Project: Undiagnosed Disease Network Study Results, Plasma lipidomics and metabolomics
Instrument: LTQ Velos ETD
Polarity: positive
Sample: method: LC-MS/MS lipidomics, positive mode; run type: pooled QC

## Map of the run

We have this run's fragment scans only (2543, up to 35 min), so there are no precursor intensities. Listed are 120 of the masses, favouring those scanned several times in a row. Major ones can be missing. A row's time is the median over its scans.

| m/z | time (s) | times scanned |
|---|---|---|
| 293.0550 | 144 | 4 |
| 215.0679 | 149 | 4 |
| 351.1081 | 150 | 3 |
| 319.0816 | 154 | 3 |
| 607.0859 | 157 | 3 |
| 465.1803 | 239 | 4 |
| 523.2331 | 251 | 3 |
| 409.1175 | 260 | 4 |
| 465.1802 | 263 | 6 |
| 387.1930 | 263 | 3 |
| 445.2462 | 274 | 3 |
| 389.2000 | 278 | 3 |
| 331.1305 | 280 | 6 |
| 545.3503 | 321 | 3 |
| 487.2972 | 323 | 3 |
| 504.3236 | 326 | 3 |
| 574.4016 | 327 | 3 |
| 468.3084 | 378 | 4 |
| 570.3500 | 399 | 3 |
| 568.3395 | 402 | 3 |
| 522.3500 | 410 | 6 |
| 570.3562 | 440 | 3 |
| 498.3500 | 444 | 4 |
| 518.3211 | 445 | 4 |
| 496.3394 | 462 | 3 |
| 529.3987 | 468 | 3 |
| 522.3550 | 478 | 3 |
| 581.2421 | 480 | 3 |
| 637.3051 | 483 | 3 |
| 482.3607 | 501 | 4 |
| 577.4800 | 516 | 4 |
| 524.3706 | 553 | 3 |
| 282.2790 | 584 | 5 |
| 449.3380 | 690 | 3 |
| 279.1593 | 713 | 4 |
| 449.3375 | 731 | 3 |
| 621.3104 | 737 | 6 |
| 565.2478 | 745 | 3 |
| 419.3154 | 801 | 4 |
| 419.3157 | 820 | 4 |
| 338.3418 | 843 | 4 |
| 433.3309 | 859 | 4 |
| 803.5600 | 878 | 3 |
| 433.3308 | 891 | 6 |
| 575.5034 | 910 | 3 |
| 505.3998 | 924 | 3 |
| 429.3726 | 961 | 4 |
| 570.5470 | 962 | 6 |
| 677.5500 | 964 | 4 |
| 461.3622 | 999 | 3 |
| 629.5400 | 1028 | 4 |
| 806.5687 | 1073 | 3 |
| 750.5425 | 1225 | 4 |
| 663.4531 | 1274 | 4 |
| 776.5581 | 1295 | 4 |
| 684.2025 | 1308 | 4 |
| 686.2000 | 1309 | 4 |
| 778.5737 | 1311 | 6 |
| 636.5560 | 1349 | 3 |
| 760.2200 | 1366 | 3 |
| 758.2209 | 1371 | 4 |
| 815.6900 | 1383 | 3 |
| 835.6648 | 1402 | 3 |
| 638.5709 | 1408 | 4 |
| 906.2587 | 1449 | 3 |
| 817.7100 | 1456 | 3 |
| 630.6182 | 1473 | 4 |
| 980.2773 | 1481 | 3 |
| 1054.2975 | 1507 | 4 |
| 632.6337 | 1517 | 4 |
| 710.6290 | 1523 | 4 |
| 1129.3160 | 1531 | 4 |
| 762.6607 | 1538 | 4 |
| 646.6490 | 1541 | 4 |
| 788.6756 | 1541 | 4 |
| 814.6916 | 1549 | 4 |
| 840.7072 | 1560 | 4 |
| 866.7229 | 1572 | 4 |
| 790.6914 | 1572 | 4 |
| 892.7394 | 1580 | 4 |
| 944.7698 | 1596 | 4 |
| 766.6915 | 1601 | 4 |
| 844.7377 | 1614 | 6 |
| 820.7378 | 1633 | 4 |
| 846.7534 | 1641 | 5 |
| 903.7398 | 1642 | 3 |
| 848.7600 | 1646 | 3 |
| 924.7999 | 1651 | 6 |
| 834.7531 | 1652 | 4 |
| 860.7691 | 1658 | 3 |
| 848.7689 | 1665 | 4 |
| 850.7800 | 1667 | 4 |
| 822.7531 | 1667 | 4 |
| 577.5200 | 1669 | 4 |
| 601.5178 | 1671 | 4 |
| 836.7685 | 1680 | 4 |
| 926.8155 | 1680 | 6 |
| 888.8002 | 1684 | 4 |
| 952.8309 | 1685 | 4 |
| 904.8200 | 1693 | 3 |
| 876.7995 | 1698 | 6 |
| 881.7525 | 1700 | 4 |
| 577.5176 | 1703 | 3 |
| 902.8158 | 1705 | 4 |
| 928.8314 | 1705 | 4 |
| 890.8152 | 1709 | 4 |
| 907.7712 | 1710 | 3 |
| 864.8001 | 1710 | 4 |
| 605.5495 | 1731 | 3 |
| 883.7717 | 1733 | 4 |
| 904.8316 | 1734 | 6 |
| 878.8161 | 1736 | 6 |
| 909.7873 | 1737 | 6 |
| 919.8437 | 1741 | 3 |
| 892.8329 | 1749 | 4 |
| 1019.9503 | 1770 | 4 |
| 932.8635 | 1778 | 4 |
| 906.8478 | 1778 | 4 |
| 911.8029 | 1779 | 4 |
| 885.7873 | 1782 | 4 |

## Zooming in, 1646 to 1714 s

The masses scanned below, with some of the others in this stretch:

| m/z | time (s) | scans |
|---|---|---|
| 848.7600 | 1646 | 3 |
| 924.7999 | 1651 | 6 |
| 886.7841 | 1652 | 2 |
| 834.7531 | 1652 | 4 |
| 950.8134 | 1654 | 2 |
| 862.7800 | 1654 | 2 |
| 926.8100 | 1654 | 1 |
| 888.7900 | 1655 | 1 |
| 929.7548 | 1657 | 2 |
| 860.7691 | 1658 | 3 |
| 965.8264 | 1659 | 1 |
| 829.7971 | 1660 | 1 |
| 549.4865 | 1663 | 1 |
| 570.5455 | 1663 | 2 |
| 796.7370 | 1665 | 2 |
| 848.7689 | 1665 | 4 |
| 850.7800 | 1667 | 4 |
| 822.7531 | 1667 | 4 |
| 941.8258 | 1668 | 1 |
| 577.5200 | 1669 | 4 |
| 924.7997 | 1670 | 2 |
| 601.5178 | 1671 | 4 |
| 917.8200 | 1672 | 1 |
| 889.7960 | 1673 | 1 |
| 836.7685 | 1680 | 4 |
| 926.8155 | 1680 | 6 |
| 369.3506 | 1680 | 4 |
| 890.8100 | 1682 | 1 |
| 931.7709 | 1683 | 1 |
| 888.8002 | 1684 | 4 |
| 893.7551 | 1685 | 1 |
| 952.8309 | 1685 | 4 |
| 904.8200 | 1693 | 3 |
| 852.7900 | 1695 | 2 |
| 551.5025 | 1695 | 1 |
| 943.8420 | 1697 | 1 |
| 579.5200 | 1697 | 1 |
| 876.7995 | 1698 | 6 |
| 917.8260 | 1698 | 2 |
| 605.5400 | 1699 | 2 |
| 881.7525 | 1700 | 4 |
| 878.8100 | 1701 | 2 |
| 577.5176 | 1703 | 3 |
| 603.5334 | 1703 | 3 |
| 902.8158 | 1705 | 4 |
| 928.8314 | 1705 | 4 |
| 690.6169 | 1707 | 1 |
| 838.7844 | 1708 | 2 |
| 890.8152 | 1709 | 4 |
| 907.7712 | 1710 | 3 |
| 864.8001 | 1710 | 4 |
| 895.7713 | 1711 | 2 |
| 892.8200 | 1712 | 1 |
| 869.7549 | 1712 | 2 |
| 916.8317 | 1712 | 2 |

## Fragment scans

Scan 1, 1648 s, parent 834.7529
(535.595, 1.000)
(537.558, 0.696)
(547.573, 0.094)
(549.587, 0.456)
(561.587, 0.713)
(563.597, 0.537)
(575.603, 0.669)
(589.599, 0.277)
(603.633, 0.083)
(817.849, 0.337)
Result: Ion formula probably C52H100NO6+. A better scan would help confirm this.

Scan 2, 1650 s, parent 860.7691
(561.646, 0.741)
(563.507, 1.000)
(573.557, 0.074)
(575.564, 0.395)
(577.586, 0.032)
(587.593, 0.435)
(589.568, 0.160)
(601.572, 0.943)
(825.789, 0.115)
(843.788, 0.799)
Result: Ion formula probably C54H102NO6+.

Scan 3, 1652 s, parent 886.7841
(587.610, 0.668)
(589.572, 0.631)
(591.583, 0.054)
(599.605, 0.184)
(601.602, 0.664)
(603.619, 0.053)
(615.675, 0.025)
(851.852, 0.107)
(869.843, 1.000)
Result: Ion formula probably C56H104NO6+. A better scan would help confirm this.

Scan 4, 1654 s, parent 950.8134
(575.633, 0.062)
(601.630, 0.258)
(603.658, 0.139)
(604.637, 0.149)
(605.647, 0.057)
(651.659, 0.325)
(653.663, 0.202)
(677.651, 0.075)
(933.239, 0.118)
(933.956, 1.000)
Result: The ion is C61H108NO6+. A better scan would help confirm this. Much of the strong signal is not assigned to this ion.

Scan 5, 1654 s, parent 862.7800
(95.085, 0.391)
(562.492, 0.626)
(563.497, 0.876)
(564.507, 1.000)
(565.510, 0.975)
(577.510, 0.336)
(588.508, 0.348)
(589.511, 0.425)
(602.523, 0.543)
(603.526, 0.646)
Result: Low-mass fragments fit 95.085 C7H11+. No formula scored well. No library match.

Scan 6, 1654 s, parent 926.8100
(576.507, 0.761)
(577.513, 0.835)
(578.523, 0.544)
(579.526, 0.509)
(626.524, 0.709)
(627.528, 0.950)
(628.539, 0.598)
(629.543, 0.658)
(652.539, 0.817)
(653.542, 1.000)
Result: The ion is C59H106NO6+. The selected precursor is its M+2 isotope peak.

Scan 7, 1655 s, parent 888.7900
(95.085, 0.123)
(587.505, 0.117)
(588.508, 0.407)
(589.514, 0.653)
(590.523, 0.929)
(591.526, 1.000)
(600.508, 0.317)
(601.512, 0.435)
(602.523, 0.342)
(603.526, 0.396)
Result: Ion formula probably C56H104NO6+. The selected precursor is its M+2 isotope peak.

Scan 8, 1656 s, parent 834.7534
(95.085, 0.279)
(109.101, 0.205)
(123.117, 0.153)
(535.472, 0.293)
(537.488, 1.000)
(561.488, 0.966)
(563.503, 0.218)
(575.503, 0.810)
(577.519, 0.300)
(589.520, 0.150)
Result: triacylglycerol; TG 49:2; C52H96O6; [M+NH4]+.

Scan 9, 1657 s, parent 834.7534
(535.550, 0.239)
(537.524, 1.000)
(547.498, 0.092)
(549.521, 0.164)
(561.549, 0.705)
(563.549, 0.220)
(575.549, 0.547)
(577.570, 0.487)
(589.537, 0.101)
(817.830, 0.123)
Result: Ion formula probably C52H100NO6+.

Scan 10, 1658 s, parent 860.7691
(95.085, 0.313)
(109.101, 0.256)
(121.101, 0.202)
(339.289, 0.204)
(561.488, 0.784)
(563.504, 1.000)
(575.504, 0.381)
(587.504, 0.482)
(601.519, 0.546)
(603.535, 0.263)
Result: [M+NH4]+ of TG 51:3, C54H98O6 (rule-based lipid annotation).

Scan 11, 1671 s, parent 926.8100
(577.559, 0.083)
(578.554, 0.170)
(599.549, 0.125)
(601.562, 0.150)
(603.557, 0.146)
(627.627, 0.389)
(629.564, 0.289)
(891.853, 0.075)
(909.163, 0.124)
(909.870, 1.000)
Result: The ion is C59H106NO6+. The selected precursor is its M+2 isotope peak.

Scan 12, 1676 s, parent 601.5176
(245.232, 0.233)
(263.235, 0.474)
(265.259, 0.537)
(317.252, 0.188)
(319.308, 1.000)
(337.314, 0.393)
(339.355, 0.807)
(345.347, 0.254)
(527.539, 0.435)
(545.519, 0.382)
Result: Ion formula probably C39H69O4+.

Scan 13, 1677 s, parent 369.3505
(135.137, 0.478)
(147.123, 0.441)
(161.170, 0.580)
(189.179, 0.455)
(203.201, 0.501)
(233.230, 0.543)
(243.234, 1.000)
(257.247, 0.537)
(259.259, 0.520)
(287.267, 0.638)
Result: The ion is C27H45+. A better scan would help confirm this. Much of the strong signal is not assigned to this ion.

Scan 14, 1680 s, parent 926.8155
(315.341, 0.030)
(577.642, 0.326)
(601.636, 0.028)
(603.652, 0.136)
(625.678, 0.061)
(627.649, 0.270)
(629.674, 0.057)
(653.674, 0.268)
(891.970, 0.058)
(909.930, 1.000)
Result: The ion is C59H108NO6+. A better scan would help confirm this. Much of the strong signal is not assigned to this ion.

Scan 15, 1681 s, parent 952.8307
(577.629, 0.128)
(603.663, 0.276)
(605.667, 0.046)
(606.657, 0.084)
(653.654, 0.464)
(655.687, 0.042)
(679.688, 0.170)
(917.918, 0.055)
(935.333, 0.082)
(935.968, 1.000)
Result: The ion is C61H110NO6+. A better scan would help confirm this.

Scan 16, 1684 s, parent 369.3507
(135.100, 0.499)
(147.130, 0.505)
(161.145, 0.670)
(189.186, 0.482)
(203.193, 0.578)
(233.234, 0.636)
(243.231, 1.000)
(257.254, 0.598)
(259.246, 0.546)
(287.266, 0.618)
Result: Ion formula probably C27H45+. A better scan would help confirm this. Much of the strong signal is not assigned to this ion.

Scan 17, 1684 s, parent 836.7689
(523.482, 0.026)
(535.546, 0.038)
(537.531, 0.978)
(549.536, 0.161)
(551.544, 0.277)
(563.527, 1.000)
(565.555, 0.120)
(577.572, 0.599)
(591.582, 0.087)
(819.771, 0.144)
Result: Ion formula probably C52H102NO6+. A better scan would help confirm this.

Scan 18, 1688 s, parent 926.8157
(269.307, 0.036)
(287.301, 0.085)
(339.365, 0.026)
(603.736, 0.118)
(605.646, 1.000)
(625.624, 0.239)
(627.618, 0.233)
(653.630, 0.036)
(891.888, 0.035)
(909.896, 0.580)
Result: Ion formula probably C59H108NO6+.

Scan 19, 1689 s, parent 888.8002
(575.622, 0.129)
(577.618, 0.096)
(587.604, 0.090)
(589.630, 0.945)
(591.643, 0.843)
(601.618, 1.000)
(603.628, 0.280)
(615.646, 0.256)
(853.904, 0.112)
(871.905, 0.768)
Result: Ion formula probably C56H106NO6+. A better scan would help confirm this.

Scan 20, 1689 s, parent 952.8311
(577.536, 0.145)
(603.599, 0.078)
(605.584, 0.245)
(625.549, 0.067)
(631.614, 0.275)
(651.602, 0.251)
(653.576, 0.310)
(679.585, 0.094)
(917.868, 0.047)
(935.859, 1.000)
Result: Ion formula probably C61H110NO6+.

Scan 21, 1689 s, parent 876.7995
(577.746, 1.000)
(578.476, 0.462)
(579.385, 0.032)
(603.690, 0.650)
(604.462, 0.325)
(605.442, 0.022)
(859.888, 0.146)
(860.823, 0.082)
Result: The ion is C55H106NO6+. A better scan would help confirm this.

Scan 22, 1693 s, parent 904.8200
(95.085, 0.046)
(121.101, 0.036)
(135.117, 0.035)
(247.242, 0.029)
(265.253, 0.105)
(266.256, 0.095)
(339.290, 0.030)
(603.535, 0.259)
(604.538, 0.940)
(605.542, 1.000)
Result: Ion formula probably C57H108NO6+. The selected precursor is its M+2 isotope peak.

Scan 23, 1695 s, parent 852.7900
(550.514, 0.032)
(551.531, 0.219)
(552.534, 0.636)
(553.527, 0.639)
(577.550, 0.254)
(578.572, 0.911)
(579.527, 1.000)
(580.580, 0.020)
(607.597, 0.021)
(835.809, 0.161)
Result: Ion formula probably C53H104NO6+. The selected precursor is its M+2 isotope peak.

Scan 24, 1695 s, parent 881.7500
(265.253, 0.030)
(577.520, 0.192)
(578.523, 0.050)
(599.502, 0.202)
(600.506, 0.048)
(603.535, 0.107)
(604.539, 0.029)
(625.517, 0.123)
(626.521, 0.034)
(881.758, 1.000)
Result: No formula scored well. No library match.

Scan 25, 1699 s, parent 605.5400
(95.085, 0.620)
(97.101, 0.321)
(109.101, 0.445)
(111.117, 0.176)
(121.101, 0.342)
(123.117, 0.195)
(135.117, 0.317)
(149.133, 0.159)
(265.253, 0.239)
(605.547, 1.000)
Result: Low-mass fragments fit 135.117 C10H15+, 121.101 C9H13+, 109.101 C8H13+, 97.101 C7H13+, 95.085 C7H11+. Formula candidates: C41H69N2O+, score 0.33. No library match.

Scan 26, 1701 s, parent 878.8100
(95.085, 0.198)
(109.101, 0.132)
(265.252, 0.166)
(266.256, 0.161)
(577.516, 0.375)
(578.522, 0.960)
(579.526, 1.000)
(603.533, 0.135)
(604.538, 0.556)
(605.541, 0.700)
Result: Ion formula probably C55H106NO6+. The selected precursor is its M+2 isotope peak.

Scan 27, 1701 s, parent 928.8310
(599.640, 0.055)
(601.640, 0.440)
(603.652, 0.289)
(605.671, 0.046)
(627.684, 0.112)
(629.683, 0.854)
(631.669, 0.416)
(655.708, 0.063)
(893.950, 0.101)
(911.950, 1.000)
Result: Ion formula probably C59H110NO6+. A better scan would help confirm this.

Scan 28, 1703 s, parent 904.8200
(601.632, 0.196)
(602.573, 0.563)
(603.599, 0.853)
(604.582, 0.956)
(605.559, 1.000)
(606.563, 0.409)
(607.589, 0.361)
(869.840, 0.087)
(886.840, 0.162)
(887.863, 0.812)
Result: Ion formula probably C57H108NO6+. The selected precursor is its M+2 isotope peak.

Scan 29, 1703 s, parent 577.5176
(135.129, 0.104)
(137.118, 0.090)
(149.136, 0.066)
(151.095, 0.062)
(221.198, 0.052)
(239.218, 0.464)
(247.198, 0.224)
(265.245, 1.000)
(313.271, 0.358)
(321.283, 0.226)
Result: The ion is C37H69O4+. A better scan would help confirm this.

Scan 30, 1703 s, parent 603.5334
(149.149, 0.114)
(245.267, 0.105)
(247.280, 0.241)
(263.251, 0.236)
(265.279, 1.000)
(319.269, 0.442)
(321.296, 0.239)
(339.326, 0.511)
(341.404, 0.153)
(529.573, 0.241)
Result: Ion formula probably C39H71O4+.

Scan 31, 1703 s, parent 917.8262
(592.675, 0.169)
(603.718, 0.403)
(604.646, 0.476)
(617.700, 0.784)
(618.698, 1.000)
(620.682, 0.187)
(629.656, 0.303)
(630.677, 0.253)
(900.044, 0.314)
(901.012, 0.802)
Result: Ion formula probably C57H109N2O6+. Another ion of the same compound would help confirm this.

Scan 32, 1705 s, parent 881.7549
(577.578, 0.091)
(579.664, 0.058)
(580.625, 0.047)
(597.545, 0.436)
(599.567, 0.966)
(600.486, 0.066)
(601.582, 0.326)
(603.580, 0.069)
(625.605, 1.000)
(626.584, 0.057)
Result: The ion is C55H102NaO6+. A better scan would help confirm this.

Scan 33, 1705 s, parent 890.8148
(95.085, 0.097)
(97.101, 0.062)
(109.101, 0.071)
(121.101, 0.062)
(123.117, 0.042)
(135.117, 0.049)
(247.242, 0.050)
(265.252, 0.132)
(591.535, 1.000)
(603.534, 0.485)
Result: [M+NH4]+ of TG 53:2, C56H104O6 (rule-based lipid annotation).

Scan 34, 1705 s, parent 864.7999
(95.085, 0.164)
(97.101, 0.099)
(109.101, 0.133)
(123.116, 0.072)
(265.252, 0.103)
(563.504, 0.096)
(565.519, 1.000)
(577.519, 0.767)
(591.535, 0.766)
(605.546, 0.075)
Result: Level 3: TG 51:1 | C54H102O6 | [M+NH4]+.

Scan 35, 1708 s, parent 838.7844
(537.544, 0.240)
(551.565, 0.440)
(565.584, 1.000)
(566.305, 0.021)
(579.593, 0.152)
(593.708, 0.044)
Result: Ion formula probably C52H104NO6+.

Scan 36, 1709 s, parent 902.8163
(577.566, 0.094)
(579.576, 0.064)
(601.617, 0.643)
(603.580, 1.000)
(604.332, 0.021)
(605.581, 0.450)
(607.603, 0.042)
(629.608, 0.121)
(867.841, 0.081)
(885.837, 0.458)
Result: The ion is C57H108NO6+.

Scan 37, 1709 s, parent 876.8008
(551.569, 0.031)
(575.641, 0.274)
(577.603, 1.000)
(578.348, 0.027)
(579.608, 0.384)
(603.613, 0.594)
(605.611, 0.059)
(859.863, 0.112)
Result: Ion formula probably C55H106NO6+. A better scan would help confirm this.

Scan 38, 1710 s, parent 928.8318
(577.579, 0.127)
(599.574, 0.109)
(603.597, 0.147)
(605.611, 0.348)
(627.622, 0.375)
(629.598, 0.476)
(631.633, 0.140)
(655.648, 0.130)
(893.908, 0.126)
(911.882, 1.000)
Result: Ion formula probably C59H110NO6+. A better scan would help confirm this.

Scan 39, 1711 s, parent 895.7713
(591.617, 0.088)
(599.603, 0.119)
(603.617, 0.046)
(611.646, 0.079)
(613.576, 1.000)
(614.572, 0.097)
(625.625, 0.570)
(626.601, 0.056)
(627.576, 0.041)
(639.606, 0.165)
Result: Appears at about the same time as scan 33, and together they fit one molecule, C56H104O6, as [M+NH4]+ there and [M+Na]+ here. That would make the ion C56H104NaO6+.

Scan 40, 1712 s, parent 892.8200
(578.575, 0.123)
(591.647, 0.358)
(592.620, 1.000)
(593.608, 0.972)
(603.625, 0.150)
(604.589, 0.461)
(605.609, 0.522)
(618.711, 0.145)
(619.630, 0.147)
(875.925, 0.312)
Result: Ion formula probably C56H108NO6+. The selected precursor is its M+2 isotope peak.

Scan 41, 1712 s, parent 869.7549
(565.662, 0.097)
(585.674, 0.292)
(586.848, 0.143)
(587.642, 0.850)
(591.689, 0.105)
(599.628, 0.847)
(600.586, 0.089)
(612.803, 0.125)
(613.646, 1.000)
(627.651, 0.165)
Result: Comes out with scan 34, and the two masses fit one molecule, C54H102O6, as [M+NH4]+ there and [M+Na]+ here. So this ion is probably C54H102NaO6+.

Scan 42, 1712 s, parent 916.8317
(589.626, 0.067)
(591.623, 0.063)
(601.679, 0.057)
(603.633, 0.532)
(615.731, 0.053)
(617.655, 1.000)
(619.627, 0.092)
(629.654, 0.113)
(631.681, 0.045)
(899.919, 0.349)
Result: The ion is C58H110NO6+.

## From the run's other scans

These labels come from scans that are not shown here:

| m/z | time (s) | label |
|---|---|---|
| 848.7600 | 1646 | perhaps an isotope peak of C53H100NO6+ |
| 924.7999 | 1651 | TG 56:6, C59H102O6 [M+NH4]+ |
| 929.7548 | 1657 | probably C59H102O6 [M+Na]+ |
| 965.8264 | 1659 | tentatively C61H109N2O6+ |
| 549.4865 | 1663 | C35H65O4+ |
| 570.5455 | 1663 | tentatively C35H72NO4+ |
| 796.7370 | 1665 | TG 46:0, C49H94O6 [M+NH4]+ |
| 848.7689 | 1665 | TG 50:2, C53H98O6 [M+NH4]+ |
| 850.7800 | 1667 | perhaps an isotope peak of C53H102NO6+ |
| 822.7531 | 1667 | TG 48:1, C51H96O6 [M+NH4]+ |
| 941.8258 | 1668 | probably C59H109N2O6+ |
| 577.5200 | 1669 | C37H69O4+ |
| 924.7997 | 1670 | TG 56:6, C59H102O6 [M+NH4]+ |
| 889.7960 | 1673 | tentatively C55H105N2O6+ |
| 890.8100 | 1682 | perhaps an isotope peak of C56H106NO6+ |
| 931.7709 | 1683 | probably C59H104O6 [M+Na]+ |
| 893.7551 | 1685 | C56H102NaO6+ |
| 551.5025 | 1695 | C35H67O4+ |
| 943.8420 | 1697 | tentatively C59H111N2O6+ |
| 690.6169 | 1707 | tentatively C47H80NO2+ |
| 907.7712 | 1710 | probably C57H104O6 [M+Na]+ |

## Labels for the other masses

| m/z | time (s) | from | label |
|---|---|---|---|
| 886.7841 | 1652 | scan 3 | tentatively C56H104NO6+ |
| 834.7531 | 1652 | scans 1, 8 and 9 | TG 49:2, C52H96O6 [M+NH4]+ |
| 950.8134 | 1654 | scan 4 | probably C61H108NO6+ (the spectrum may be mixed) |
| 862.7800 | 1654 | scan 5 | unassigned |
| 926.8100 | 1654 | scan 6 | perhaps an isotope peak of C59H106NO6+ |
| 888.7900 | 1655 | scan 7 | perhaps an isotope peak of C56H104NO6+ |
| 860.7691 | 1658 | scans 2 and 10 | TG 51:3, C54H98O6 [M+NH4]+ |
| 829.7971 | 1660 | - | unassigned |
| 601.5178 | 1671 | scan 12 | tentatively C39H69O4+ |
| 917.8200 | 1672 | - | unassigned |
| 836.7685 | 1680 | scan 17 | tentatively C52H102NO6+ |
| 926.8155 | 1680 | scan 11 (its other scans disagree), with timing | probably [M+NH4]+ of the molecule that gives 931.7709 (C59H104O6) |
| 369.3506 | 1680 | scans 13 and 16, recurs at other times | probably C27H45+ (the spectrum may be mixed) (perhaps background, or a peak's tail) |
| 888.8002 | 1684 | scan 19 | tentatively C56H106NO6+ |
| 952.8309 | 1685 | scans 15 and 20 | probably C61H110NO6+ |
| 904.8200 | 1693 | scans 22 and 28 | perhaps an isotope peak of C57H108NO6+ |
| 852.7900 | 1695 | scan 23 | perhaps an isotope peak of C53H104NO6+ |
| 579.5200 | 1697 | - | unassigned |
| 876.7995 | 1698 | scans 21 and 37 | probably C55H106NO6+ |
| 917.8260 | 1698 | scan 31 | tentatively C57H109N2O6+ |
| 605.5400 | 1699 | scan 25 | unassigned |
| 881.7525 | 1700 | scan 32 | probably C55H102NaO6+ |
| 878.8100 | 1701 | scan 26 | perhaps an isotope peak of C55H106NO6+ |
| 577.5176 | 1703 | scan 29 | probably C37H69O4+ |
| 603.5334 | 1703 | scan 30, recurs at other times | tentatively C39H71O4+ (perhaps background, or a peak's tail) |
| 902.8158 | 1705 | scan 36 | probably C57H108NO6+ |
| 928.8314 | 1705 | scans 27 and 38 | tentatively C59H110NO6+ |
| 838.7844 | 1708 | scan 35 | tentatively C52H104NO6+ |
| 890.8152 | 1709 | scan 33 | TG 53:2, C56H104O6 [M+NH4]+ |
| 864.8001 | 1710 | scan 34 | TG 51:1, C54H102O6 [M+NH4]+ |
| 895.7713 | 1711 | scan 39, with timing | probably [M+Na]+ of the molecule that gives 890.8152 (TG 53:2) |
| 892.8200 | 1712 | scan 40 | perhaps an isotope peak of C56H108NO6+ |
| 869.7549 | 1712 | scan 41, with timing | probably [M+Na]+ of the molecule that gives 864.8001 (TG 51:1) |
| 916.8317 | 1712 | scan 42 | probably C58H110NO6+ |

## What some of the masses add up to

- At 1683 s, 2 masses probably come from one molecule, C59H104O6: 931.7709 [M+Na]+ and 926.8155 [M+NH4]+.
- At 1709 s, 2 masses probably come from one molecule, TG 53:2 (C56H104O6): 890.8152 [M+NH4]+ and 895.7713 [M+Na]+.
- At 1710 s, 2 masses probably come from one molecule, TG 51:1 (C54H102O6): 864.8001 [M+NH4]+ and 869.7549 [M+Na]+.